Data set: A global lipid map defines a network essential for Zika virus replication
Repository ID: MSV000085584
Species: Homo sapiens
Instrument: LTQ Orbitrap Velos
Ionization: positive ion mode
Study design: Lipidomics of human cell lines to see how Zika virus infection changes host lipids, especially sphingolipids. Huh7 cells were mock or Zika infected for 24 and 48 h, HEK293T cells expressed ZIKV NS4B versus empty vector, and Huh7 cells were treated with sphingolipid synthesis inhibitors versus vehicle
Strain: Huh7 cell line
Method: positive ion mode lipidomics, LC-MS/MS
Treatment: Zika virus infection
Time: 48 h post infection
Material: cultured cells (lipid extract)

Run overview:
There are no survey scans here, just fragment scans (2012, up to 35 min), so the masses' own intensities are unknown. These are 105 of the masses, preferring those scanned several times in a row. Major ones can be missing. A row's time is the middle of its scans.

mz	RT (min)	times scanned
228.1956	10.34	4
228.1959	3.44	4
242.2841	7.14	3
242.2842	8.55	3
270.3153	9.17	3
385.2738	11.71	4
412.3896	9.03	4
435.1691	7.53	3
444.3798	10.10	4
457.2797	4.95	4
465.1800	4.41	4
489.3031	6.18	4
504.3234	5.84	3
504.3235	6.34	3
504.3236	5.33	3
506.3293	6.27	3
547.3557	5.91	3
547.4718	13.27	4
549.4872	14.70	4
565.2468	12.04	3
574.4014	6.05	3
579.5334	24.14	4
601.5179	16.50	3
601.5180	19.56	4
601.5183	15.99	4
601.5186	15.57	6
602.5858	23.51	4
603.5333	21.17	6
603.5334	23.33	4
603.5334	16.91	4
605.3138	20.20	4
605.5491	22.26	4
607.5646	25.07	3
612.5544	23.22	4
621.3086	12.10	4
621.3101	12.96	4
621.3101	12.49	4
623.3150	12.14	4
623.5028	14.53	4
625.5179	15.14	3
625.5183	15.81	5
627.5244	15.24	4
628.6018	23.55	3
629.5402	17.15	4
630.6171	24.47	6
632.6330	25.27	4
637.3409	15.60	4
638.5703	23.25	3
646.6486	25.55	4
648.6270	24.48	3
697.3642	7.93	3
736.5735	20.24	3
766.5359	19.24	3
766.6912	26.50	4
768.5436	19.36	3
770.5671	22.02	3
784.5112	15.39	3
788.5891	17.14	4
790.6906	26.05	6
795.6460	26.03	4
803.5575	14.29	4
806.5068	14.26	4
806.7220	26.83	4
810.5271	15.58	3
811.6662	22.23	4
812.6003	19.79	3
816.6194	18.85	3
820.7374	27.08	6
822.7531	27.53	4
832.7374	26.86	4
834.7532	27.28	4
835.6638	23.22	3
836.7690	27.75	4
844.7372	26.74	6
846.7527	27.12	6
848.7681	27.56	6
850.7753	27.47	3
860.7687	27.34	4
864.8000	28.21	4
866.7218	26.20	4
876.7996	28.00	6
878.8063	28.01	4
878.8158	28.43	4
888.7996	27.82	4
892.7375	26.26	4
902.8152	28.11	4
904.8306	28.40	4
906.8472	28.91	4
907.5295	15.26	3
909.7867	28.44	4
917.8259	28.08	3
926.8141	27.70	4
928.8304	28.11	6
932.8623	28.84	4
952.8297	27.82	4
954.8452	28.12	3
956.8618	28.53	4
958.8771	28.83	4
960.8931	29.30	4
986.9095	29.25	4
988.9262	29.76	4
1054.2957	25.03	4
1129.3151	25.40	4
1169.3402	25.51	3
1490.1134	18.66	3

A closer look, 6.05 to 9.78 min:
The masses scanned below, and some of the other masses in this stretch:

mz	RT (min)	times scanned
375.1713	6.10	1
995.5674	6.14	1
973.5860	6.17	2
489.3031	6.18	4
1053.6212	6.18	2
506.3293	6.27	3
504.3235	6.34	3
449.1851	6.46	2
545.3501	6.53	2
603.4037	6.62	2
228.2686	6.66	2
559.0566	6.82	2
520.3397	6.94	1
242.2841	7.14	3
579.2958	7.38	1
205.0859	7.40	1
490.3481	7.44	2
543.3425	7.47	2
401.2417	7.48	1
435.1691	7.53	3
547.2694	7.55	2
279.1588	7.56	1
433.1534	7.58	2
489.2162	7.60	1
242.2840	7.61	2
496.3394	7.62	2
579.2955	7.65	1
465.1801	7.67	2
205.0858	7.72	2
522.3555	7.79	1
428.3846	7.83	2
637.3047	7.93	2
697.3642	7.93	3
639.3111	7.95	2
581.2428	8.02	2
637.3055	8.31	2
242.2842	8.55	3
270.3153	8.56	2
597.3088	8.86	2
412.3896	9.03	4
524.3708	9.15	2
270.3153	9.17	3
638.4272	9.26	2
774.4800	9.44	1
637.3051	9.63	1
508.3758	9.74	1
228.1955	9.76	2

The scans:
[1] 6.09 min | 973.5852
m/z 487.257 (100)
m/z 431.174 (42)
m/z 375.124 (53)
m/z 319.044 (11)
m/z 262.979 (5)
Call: Tentative composition C58H87O8P2+. This scan alone may not settle the call.
Assigned peaks:
487.257 C21H45O8P2+
431.174 C20H33O6P2+
375.124 C23H19O5+

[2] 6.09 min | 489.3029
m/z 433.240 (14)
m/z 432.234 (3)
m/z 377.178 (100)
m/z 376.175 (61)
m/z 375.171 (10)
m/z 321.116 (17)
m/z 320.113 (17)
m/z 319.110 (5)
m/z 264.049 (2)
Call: Tentative composition C29H44O4P+. The selected precursor is its M+2 isotope peak.

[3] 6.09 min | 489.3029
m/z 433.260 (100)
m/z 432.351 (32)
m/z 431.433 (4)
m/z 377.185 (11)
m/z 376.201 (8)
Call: Tentative composition C29H44O4P+. The selected precursor is its M+2 isotope peak.

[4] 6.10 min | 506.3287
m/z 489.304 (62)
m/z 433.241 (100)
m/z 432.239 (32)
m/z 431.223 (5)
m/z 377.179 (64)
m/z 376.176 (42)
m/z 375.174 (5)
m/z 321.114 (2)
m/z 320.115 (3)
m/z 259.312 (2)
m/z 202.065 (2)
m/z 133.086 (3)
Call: Precursor loses NH3 to 489.304. Formula candidates: C23H49NNaO9+, score 0.13. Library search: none.

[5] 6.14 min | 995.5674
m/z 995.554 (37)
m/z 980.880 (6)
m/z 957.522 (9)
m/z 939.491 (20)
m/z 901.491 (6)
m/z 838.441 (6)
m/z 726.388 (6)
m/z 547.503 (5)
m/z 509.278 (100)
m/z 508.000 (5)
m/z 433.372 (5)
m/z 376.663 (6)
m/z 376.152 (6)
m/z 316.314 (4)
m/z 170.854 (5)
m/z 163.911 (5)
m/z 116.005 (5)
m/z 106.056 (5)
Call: Likely formula C29H43O4P ([2M+Na]+, ion C58H86NaO8P2+). Another ion of the same compound would help confirm this.

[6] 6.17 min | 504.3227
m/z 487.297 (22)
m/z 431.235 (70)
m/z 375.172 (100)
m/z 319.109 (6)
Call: Tentative composition C29H47NO4P+.
Assigned peaks:
487.297 C29H44O4P+ (loss of NH3)
431.235 C25H36O4P+ (loss of C4H11N)
375.172 C21H28O4P+
319.109 C17H20O4P+
Candidates for C29H43O4P [M+NH4]+, with the chance of each:
CC(C)(C)c1cc2c(c(C(C)(C)C)c1)OP(=O)(O)Oc1c(cc(C(C)(C)C)cc1C(C)(C)C)C2: 0.47
other: 0.53

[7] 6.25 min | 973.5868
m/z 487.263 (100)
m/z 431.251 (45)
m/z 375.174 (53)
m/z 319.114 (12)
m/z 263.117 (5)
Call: Appears at about the same time as scan 5, and the two masses fit one molecule, C29H43O4P, as [2M+Na]+ there and [2M+H]+ here. The ion is then C58H87O8P2+.
Assigned peaks:
375.174 C28H23O+
263.117 C8H25O5P2+

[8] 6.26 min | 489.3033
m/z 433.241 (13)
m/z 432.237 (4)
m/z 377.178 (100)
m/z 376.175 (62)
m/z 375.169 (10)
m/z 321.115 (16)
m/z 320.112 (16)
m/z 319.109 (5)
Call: Tentative composition C29H44O4P+. The selected precursor is its M+2 isotope peak.

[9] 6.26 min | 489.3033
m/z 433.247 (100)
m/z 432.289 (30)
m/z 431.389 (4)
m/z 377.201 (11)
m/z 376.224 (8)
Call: Tentative composition C29H44O4P+. The selected precursor is its M+2 isotope peak.

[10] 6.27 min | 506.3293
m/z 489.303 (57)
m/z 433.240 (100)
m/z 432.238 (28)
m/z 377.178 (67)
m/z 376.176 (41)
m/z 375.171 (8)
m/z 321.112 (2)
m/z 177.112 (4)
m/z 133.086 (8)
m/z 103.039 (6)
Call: Precursor loses NH3 to 489.303. By mass alone: 133.086 C6H13O3+, 103.039 C4H7O3+. Formula candidates: C29H48NO4S+, score 0.48; C23H49NNaO9+, score 0.48. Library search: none.

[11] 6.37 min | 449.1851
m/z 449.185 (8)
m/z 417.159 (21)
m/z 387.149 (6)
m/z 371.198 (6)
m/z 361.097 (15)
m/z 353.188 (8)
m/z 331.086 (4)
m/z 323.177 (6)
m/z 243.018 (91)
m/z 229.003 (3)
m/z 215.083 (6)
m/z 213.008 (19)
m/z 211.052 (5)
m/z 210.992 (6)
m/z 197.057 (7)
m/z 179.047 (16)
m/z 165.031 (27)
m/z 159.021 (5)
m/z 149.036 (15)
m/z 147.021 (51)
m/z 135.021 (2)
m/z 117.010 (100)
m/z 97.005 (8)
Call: Tentative composition C20H35O7P2+.
Assigned peaks:
449.185 C20H35O7P2+ (precursor)
417.159 C19H31O6P2+ (loss of CH4O)
387.149 C18H29O5P2+ (loss of C2H6O2)
361.097 C15H23O6P2+ (loss of C5H12O)
353.188 C19H30O4P+ (loss of CH5O3P)
331.086 C14H21O5P2+
323.177 C18H28O3P+
243.018 C6H13O6P2+
215.083 C10H16O3P+
213.008 C5H11O5P2+
211.052 C10H12O3P+
210.992 C5H9O5P2+
179.047 C6H12O4P+
165.031 C5H10O4P+
159.021 C6H8O3P+
149.036 C5H10O3P+
147.021 C5H8O3P+
97.005 CH6O3P+

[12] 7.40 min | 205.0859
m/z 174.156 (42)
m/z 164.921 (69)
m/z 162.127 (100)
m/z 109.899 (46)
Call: Reads as inorganic or metal-containing ion. This scan alone may not settle the call.

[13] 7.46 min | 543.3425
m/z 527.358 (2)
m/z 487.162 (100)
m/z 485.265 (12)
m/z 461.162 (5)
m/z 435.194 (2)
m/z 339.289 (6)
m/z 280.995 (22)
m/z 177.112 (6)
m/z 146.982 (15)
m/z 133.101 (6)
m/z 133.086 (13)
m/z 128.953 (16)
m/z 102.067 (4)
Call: By mass alone: 133.101 C10H13+, 133.086 C6H13O3+. Formula: undetermined. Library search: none.

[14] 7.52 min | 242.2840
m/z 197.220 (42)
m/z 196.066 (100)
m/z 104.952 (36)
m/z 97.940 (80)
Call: Composition C16H36N+; not identified further.

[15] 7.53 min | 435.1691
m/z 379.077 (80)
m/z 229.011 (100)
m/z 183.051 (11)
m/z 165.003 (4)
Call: Composition C19H33O7P2+; not identified further. This scan alone may not settle the call.

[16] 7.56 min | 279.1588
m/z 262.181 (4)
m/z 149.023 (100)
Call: Likely formula C16H22O4 ([M+H]+, ion C16H23O4+). Likely class: Benzene and substituted derivatives.
Assigned peaks:
149.023 C8H5O3+
Candidates for C16H22O4 [M+H]+, with the chance of each:
Dibutyl phthalate, CCCCOC(=O)c1ccccc1C(=O)OCCCC: 0.27
Diisobutyl phthalate, CC(C)COC(=O)c1ccccc1C(=O)OCC(C)C: 0.07
Octyl hydrogen phthalate, CCCCCCCCOC(=O)c1ccccc1C(=O)O: 0.05
other: 0.61

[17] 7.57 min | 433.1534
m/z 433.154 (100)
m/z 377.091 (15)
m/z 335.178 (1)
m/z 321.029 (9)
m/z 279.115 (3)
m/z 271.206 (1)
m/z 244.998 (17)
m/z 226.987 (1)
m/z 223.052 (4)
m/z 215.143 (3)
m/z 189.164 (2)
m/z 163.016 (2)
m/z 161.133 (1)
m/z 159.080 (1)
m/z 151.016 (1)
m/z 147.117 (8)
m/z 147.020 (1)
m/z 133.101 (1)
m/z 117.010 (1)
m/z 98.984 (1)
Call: Precursor loses C4H8 to 377.091. By mass alone: 161.133 C12H17+, 147.117 C11H15+. Formula candidates: C24H27NaO4P+, score 0.12. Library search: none.

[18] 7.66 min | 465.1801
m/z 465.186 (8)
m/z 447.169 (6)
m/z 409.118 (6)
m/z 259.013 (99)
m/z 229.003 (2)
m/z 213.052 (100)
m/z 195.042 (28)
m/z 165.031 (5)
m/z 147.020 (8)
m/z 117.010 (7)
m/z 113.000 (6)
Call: Formula candidates: C20H35O8P2+, score 0.43. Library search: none.

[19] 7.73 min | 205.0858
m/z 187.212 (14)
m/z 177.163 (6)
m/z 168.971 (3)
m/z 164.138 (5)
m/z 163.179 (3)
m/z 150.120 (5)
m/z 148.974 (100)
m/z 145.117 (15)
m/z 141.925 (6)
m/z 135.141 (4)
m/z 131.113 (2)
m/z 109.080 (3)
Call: Reads as inorganic or metal-containing ion. This scan alone may not settle the call.

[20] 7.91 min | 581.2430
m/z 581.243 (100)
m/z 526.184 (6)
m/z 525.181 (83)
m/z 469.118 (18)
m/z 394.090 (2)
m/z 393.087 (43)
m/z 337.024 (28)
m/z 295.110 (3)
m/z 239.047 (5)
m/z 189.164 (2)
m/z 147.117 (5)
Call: Precursor loses C4H8 to 525.181. By mass alone: 147.117 C11H15+. Formula: undetermined. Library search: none.

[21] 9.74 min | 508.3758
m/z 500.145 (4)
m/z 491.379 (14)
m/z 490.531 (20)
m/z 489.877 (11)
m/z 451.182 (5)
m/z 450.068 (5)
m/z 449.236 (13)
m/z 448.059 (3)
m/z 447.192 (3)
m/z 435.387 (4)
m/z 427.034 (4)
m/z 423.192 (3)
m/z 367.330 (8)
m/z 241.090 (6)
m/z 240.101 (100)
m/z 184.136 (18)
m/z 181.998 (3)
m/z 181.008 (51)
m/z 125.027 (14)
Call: Tentative composition C26H55NO6P+.

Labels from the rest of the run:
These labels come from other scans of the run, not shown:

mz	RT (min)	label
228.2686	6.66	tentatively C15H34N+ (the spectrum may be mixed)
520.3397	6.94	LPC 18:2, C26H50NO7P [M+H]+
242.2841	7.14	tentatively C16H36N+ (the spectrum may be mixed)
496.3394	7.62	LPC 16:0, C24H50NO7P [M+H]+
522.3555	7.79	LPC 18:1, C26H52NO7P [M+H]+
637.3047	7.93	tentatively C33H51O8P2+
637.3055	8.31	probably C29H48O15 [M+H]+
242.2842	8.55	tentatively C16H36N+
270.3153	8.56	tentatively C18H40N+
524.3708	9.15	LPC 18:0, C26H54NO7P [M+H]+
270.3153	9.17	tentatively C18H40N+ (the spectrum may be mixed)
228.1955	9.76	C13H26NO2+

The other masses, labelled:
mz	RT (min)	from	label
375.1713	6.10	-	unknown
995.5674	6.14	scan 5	probably C29H43O4P [2M+Na]+
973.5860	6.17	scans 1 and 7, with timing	probably [2M+H]+ of the molecule that gives 995.5674 (C29H43O4P)
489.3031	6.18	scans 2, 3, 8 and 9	perhaps an isotope peak of C29H44O4P+
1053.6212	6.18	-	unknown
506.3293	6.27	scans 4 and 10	unknown
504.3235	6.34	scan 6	tentatively C29H47NO4P+
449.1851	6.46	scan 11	tentatively C20H35O7P2+
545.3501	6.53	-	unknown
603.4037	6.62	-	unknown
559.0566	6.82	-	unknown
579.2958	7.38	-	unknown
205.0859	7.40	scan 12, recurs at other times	probably an inorganic or metal-containing ion (perhaps background, or a peak's tail)
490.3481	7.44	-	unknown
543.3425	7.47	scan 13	unknown
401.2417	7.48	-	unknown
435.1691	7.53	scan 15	probably C19H33O7P2+
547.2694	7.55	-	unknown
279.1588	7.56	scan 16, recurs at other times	probably C16H22O4 [M+H]+ (perhaps background, or a peak's tail)
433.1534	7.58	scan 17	unknown
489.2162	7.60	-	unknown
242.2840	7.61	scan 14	probably C16H36N+
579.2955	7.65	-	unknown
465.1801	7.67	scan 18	unknown
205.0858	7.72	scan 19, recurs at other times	probably an inorganic or metal-containing ion (perhaps background, or a peak's tail)
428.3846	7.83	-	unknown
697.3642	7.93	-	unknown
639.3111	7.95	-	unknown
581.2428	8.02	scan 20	unknown
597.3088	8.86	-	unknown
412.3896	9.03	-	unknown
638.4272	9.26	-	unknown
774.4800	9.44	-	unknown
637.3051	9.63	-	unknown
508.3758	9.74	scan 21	tentatively C26H55NO6P+

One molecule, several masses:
- At 6.14 min, 2 masses probably come from one molecule, C29H43O4P: 995.5674 [2M+Na]+ and 973.5860 [2M+H]+.